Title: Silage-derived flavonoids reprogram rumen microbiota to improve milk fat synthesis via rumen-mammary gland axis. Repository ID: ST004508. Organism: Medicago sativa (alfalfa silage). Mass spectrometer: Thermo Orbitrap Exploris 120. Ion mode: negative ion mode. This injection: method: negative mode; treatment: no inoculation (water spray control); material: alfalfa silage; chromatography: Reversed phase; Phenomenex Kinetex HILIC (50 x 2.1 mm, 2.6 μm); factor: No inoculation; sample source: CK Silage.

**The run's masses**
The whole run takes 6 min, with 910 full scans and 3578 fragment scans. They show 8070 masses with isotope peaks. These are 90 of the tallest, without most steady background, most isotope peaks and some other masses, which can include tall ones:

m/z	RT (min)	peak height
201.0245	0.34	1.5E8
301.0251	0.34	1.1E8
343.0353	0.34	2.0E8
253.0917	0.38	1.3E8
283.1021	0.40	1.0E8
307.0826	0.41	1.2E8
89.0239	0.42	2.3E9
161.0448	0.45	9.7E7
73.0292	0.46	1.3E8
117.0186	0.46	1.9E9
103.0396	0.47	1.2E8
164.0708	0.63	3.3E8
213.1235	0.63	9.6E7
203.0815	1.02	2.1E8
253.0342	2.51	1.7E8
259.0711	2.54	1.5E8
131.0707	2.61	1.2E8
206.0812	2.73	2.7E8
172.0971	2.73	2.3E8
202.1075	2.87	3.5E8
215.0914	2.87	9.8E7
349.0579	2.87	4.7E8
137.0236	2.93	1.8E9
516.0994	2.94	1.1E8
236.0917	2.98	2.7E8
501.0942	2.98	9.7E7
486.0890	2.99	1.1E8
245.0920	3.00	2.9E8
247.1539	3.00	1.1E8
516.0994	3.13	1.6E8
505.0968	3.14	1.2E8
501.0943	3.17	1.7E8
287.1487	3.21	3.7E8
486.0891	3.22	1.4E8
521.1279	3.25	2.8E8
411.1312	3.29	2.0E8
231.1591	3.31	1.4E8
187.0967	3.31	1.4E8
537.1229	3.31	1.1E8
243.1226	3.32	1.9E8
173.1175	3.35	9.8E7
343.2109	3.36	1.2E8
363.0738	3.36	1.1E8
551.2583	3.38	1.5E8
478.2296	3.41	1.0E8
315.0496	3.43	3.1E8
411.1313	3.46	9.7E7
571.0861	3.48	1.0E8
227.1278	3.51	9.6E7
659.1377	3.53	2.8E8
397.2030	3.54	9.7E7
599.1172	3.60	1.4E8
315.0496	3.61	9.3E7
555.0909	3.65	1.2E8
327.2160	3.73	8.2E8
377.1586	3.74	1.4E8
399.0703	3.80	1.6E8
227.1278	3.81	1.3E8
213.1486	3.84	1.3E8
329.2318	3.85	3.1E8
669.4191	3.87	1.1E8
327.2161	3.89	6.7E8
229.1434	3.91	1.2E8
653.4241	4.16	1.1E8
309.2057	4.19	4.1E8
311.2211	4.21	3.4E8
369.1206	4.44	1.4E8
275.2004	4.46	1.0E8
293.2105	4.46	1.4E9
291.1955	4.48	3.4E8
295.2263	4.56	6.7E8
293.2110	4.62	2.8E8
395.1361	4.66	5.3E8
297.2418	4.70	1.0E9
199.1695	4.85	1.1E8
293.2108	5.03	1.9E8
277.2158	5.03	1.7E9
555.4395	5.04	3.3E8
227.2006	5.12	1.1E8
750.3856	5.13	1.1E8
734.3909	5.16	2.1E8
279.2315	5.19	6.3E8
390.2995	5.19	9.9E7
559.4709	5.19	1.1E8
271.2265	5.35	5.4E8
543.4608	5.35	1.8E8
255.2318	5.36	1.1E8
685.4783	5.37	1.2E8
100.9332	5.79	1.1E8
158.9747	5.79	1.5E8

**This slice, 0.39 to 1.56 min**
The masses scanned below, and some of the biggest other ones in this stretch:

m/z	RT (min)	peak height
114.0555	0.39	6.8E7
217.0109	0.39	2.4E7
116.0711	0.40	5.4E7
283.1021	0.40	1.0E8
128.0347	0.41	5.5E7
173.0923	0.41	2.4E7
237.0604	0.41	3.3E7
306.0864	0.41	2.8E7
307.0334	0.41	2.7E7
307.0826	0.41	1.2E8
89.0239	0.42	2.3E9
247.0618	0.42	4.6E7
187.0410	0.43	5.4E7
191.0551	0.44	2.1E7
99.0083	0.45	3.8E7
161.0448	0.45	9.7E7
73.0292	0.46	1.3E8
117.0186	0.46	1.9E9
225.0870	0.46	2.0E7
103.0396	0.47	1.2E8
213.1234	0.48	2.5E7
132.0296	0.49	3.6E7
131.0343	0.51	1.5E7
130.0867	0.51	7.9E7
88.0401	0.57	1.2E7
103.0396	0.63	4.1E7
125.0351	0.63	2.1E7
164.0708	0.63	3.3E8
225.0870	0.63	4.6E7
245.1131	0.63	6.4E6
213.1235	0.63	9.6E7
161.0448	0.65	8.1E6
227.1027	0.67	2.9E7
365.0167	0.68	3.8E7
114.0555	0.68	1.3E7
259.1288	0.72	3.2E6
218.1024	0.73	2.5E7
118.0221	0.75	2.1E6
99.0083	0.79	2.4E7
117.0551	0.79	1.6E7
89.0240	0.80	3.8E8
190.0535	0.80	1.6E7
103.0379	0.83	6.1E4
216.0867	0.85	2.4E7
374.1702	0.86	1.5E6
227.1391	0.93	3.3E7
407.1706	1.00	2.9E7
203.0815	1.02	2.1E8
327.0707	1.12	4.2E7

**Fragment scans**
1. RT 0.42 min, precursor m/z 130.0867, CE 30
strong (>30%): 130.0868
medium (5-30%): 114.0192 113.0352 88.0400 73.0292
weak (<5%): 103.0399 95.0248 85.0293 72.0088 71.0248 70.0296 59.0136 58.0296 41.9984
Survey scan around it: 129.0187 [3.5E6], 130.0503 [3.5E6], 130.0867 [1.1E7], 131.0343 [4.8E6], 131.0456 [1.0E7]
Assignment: Ion formula C6H12NO2-; adduct and structure open. Likely class: Carboxylic acids and derivatives. This scan alone may not settle the call.
Peak formulas, by exact mass:
41.9984 CNO- (loss of C5H12O)
58.0296 C2H4NO- (loss of C4H8O)
59.0136 C2H3O2- (loss of C4H9N)
70.0296 C3H4NO- (loss of C3H8O)
72.0088 C2H2NO2- (loss of C4H10)
73.0292 C3H5O2- (loss of C3H7N)
85.0293 C4H5O2- (loss of C2H7N)
88.0400 C3H6NO2- (loss of C3H6)
130.0868 C6H12NO2- precursor

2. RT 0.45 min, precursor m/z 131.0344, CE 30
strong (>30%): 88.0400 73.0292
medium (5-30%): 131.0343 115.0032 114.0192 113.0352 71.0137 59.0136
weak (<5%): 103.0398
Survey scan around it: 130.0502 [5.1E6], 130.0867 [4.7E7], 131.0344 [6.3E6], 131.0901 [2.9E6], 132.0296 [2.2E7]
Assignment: Ion formula C5H7O4-; adduct and structure open.

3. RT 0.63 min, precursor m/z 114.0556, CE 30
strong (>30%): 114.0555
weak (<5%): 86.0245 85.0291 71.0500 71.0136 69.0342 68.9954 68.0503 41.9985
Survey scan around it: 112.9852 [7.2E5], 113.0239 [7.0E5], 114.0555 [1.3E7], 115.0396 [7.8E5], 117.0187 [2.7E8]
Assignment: Ion formula C5H8NO2-; adduct and structure open.
Peak formulas, by exact mass:
41.9985 CNO- (loss of C4H8O)
68.0503 C4H6N- (loss of CH2O2)
69.0342 C4H5O- (loss of CH3NO)
71.0136 C3H3O2- (loss of C2H5N)
71.0500 C4H7O- (loss of HNCO)
85.0291 C4H5O2- (loss of CH3N)
86.0245 C3H4NO2- (loss of C2H4)
114.0555 C5H8NO2- precursor

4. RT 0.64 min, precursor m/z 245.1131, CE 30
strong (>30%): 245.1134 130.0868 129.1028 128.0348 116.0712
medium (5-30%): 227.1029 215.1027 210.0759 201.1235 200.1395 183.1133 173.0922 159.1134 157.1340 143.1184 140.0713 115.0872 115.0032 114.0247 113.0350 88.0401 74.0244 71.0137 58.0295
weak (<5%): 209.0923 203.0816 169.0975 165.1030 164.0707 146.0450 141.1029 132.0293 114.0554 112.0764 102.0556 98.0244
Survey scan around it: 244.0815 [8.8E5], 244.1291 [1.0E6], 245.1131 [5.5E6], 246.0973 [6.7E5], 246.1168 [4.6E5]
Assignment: Likely formula C10H18N2O5 ([M-H]-, ion C10H17N2O5-). Likely class: Carboxylic acids and derivatives.
Peak formulas, by exact mass:
58.0295 C2H4NO-
71.0137 C3H3O2-
74.0244 C2H4NO2-
88.0401 C3H6NO2-
98.0244 C4H4NO2-
102.0556 C4H8NO2-
112.0764 C6H10NO-
113.0350 C4H5N2O2-
114.0554 C5H8NO2-
115.0032 C4H3O4-
115.0872 C5H11N2O-
116.0712 C5H10NO2-
128.0348 C5H6NO3-
129.1028 C6H13N2O-
130.0868 C6H12NO2-
132.0293 C4H6NO4-
140.0713 C7H10NO2-
141.1029 C7H13N2O-
143.1184 C7H15N2O-
146.0450 C5H8NO4- (loss of C5H9NO)
157.1340 C8H17N2O- (loss of C2O4)
159.1134 C7H15N2O2- (loss of C3H2O3)
164.0707 C9H10NO2-
165.1030 C9H13N2O- (loss of CH4O4)
169.0975 C8H13N2O2- (loss of C2H4O3)
173.0922 C7H13N2O3- (loss of C3H4O2)
183.1133 C9H15N2O2- (loss of CH2O3)
201.1235 C9H17N2O3- (loss of CO2)
209.0923 C10H13N2O3- (loss of 2 H2O)
210.0759 C10H12NO4- (loss of H2O + NH3)
215.1027 C9H15N2O4- (loss of CH2O)
227.1029 C10H15N2O4- (loss of H2O)
245.1134 C10H17N2O5- precursor

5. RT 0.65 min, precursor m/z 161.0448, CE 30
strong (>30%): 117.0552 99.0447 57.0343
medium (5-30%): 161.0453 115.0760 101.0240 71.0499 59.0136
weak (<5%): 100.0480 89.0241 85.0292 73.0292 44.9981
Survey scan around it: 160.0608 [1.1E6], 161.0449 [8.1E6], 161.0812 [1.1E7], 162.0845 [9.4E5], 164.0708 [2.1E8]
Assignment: Ion formula C6H9O5-; adduct and structure open. Likely class: Fatty Acyls. Possibly formed in the source.
Peak formulas, by exact mass:
44.9981 CHO2-
57.0343 C3H5O-
59.0136 C2H3O2-
71.0499 C4H7O- (loss of C2H2O4)
85.0292 C4H5O2- (loss of C2H4O3)
99.0447 C5H7O2- (loss of CH2O3)
101.0240 C4H5O3- (loss of C2H4O2)
117.0552 C5H9O3- (loss of CO2)
161.0453 C6H9O5- precursor

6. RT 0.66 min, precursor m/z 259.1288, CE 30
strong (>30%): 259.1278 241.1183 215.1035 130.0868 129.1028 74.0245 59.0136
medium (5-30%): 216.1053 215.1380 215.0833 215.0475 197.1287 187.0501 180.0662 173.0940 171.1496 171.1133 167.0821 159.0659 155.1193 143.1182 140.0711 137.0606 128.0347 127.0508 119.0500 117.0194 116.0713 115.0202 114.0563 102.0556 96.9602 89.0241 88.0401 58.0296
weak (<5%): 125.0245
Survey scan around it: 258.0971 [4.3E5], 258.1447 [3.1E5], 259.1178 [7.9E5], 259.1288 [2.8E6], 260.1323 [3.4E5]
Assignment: Ion formula C11H19N2O5-; adduct and structure open. Likely class: Carboxylic acids and derivatives.
Peak formulas, by exact mass:
58.0296 C2H4NO-
59.0136 C2H3O2-
74.0245 C2H4NO2-
88.0401 C3H6NO2-
89.0241 C3H5O3-
102.0556 C4H8NO2-
114.0563 C5H8NO2-
116.0713 C5H10NO2-
117.0194 C4H5O4-
119.0500 C8H7O-
125.0245 C6H5O3-
127.0508 C5H7N2O2-
128.0347 C5H6NO3-
129.1028 C6H13N2O-
130.0868 C6H12NO2-
137.0606 C8H9O2-
140.0711 C7H10NO2-
143.1182 C7H15N2O-
155.1193 C8H15N2O-
159.0659 C7H11O4-
167.0821 C8H11N2O2- (loss of C3H8O3)
171.1133 C8H15N2O2- (loss of C3H4O3)
171.1496 C9H19N2O- (loss of C2O4)
180.0662 C9H10NO3-
197.1287 C10H17N2O2- (loss of CH2O3)
215.1035 C9H15N2O4- (loss of C2H4O)
241.1183 C11H17N2O4- (loss of H2O)
259.1278 C11H19N2O5- precursor

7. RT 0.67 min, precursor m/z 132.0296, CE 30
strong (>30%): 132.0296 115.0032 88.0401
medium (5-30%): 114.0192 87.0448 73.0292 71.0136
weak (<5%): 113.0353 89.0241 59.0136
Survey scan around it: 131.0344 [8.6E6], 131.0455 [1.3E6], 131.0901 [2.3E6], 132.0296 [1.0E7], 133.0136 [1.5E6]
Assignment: Ion formula C4H6NO4-; adduct and structure open.
Peak formulas, by exact mass:
59.0136 C2H3O2- (loss of C2H3NO2)
71.0136 C3H3O2- (loss of CH3NO2)
73.0292 C3H5O2- (loss of CHNO2)
88.0401 C3H6NO2- (loss of CO2)
114.0192 C4H4NO3- (loss of H2O)
115.0032 C4H3O4- (loss of NH3)
132.0296 C4H6NO4- precursor

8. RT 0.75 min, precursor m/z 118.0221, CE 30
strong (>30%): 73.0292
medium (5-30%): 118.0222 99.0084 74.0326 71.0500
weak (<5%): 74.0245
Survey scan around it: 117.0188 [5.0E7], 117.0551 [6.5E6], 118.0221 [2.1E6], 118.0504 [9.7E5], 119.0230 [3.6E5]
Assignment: Tentatively Succinic acid, O=C(O)CCC(=O)O (C4H6O4, [M-H]-). What was isolated is the M+1 isotope of that ion.

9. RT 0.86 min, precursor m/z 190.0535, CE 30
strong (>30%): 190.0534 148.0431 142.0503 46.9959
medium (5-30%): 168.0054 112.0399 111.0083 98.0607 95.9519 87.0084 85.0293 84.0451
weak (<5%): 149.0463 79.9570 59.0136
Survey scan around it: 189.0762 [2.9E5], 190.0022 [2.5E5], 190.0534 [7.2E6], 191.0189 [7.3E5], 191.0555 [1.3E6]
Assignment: C7H13NO3S, seen as [M-H]-. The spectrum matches N-acetyl-dl-methionine, CSCCC(NC(C)=O)C(=O)O (MSI level 2). No standard was run, so an isomer is possible. Compound class: Organic acids and derivatives / Carboxylic acids and derivatives.
Peak formulas, by exact mass:
46.9959 CH3S-
84.0451 C4H6NO-
98.0607 C5H8NO- (loss of C2H4O2S)
112.0399 C5H6NO2- (loss of C2H6OS)
142.0503 C6H8NO3- (loss of CH4S)
148.0431 C5H10NO2S- (loss of C2H2O)
190.0534 C7H12NO3S- precursor

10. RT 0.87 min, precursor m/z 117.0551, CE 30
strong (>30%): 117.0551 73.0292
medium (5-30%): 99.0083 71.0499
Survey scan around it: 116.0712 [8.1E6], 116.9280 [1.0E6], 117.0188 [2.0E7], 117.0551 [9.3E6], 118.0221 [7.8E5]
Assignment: Ion formula C5H9O3-; adduct and structure open.
Peak formulas, by exact mass:
71.0499 C4H7O- (loss of CH2O2)
73.0292 C3H5O2- (loss of C2H4O)
117.0551 C5H9O3- precursor

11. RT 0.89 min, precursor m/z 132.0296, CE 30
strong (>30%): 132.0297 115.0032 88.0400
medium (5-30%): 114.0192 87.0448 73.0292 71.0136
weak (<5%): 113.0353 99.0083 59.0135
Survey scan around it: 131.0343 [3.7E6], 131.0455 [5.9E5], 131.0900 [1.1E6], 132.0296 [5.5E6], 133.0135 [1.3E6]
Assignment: Ion formula C4H6NO4-; adduct and structure open.
Peak formulas, by exact mass:
71.0136 C3H3O2- (loss of CH3NO2)
73.0292 C3H5O2- (loss of CHNO2)
88.0400 C3H6NO2- (loss of CO2)
114.0192 C4H4NO3- (loss of H2O)
115.0032 C4H3O4- (loss of NH3)
132.0297 C4H6NO4- precursor

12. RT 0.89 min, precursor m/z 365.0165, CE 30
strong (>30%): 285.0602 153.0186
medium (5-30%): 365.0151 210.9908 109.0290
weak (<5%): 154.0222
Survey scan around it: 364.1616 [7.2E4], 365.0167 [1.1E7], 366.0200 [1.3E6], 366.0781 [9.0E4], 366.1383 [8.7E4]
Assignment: Likely formula C12H14O11S ([M-H]-, ion C12H13O11S-).
Peak formulas, by exact mass:
109.0290 C6H5O2-
153.0186 C7H5O4-
210.9908 C5H7O7S-
285.0602 C12H13O8- (loss of SO3)
365.0151 C12H13O11S- precursor

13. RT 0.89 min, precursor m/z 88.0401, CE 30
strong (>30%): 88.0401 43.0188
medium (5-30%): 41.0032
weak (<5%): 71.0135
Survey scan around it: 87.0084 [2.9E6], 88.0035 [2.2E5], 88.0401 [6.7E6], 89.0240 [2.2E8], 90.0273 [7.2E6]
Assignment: Ion formula C3H6NO2-; adduct and structure open.
Peak formulas, by exact mass:
41.0032 C2HO- (loss of CH5NO)
43.0188 C2H3O- (loss of CH3NO)
71.0135 C3H3O2- (loss of NH3)
88.0401 C3H6NO2- precursor

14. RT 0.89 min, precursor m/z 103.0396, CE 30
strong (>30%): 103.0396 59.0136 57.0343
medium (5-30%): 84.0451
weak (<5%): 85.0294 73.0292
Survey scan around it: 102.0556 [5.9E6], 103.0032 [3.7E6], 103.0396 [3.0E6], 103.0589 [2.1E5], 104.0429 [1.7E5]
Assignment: Ion formula C4H7O3-; adduct and structure open.
Peak formulas, by exact mass:
57.0343 C3H5O- (loss of CH2O2)
59.0136 C2H3O2- (loss of C2H4O)
73.0292 C3H5O2- (loss of CH2O)
103.0396 C4H7O3- precursor

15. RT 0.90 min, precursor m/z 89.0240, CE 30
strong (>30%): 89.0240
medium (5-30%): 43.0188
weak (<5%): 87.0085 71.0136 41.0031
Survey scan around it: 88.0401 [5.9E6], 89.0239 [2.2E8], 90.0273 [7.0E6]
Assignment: Ion formula C3H5O3-; adduct and structure open. Possibly formed in the source.
Peak formulas, by exact mass:
41.0031 C2HO- (loss of CH4O2)
43.0188 C2H3O- (loss of CH2O2)
71.0136 C3H3O2- (loss of H2O)
89.0240 C3H5O3- precursor

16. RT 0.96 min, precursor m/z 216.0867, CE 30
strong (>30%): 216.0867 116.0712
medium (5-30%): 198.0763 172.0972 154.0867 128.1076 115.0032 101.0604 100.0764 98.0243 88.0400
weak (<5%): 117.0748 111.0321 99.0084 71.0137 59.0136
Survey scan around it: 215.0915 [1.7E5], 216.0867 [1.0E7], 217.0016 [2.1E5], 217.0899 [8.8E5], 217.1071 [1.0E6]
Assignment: Likely formula C9H15NO5 ([M-H]-, ion C9H14NO5-). Likely class: Carboxylic acids and derivatives.
Structure candidates for C9H15NO5 [M-H]-, most likely first:
49% 2-(3-carboxypropanoylamino)-3-methylbutanoic acid, CC(C)C(NC(=O)CCC(=O)O)C(=O)O
51% other
Peak formulas, by exact mass:
59.0136 C2H3O2-
88.0400 C3H6NO2-
98.0243 C4H4NO2-
100.0764 C5H10NO-
101.0604 C5H9O2-
115.0032 C4H3O4-
116.0712 C5H10NO2-
128.1076 C7H14NO- (loss of C2O4)
154.0867 C8H12NO2- (loss of CH2O3)
172.0972 C8H14NO3- (loss of CO2)
198.0763 C9H12NO4- (loss of H2O)
216.0867 C9H14NO5- precursor

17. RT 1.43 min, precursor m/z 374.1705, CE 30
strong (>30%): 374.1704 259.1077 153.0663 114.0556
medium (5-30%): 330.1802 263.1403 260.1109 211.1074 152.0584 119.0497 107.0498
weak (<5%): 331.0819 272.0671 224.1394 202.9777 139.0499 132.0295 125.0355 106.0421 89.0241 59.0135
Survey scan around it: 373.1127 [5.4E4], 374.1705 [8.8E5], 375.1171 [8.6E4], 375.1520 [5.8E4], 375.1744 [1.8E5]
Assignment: Ion formula C19H24N3O5-; adduct and structure open. Likely class: Polypeptides.
Peak formulas, by exact mass:
59.0135 C2H3O2-
107.0498 C7H7O-
114.0556 C5H8NO2-
119.0497 C8H7O-
139.0499 C6H7N2O2-
152.0584 C7H8N2O2-•
153.0663 C7H9N2O2-
211.1074 C10H15N2O3-
224.1394 C11H18N3O2-
259.1077 C14H15N2O3-
272.0671 C13H10N3O4-
330.1802 C18H24N3O3- (loss of CO2)
374.1704 C19H24N3O5- precursor

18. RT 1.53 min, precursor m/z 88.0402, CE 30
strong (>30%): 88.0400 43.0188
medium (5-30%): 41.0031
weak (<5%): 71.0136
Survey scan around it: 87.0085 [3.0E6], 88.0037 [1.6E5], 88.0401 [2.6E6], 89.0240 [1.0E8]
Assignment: Ion formula C3H6NO2-; adduct and structure open.
Peak formulas, by exact mass:
41.0031 C2HO- (loss of CH5NO)
43.0188 C2H3O- (loss of CH3NO)
71.0136 C3H3O2- (loss of NH3)
88.0400 C3H6NO2- precursor

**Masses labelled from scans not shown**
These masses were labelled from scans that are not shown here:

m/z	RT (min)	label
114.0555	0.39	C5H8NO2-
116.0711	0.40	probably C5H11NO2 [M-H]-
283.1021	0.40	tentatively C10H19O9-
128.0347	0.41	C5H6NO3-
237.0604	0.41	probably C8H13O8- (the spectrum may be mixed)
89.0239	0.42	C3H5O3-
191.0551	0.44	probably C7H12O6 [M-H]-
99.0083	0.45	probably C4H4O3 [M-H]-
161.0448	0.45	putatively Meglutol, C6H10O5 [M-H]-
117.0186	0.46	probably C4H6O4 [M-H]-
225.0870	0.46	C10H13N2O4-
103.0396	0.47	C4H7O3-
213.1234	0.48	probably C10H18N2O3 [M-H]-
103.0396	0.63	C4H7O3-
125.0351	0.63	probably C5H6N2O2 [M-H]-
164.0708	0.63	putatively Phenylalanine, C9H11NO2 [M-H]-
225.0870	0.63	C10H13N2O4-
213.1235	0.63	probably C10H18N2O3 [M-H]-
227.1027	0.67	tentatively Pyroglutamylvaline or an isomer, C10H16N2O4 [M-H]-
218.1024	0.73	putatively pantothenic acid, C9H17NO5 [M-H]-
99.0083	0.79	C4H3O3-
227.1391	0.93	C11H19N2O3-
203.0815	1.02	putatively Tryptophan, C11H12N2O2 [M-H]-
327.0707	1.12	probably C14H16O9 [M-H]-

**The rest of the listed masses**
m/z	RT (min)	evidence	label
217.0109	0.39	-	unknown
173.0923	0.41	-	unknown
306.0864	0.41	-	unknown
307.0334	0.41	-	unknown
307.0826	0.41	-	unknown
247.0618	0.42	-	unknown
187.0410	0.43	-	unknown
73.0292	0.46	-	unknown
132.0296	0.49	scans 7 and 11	C4H6NO4-
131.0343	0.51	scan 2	probably C5H7O4-
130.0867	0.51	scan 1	probably C6H12NO2-
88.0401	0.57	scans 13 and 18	C3H6NO2-
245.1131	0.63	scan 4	probably C10H18N2O5 [M-H]-
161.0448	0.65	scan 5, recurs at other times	C6H9O5- (perhaps background, or a peak's tail)
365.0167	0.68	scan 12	probably C12H14O11S [M-H]-
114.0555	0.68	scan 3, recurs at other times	C5H8NO2- (perhaps background, or a peak's tail)
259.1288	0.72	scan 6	C11H19N2O5-
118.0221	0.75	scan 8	perhaps an isotope peak of C4H5O4-
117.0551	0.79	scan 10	C5H9O3-
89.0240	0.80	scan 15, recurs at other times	C3H5O3- (perhaps background, or a peak's tail)
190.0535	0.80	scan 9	putatively N-acetyl-dl-methionine, C7H13NO3S [M-H]-
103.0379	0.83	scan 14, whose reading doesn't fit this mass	unknown
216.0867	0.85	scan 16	probably C9H15NO5 [M-H]-
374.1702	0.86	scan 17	C19H24N3O5-
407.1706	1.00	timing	probably [2M-H]- of the molecule that gives 203.0815 (putatively Tryptophan)

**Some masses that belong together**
- At 1.02 min, 2 masses probably come from one molecule, putatively Tryptophan (C11H12N2O2): 203.0815 [M-H]- and 407.1706 [2M-H]-.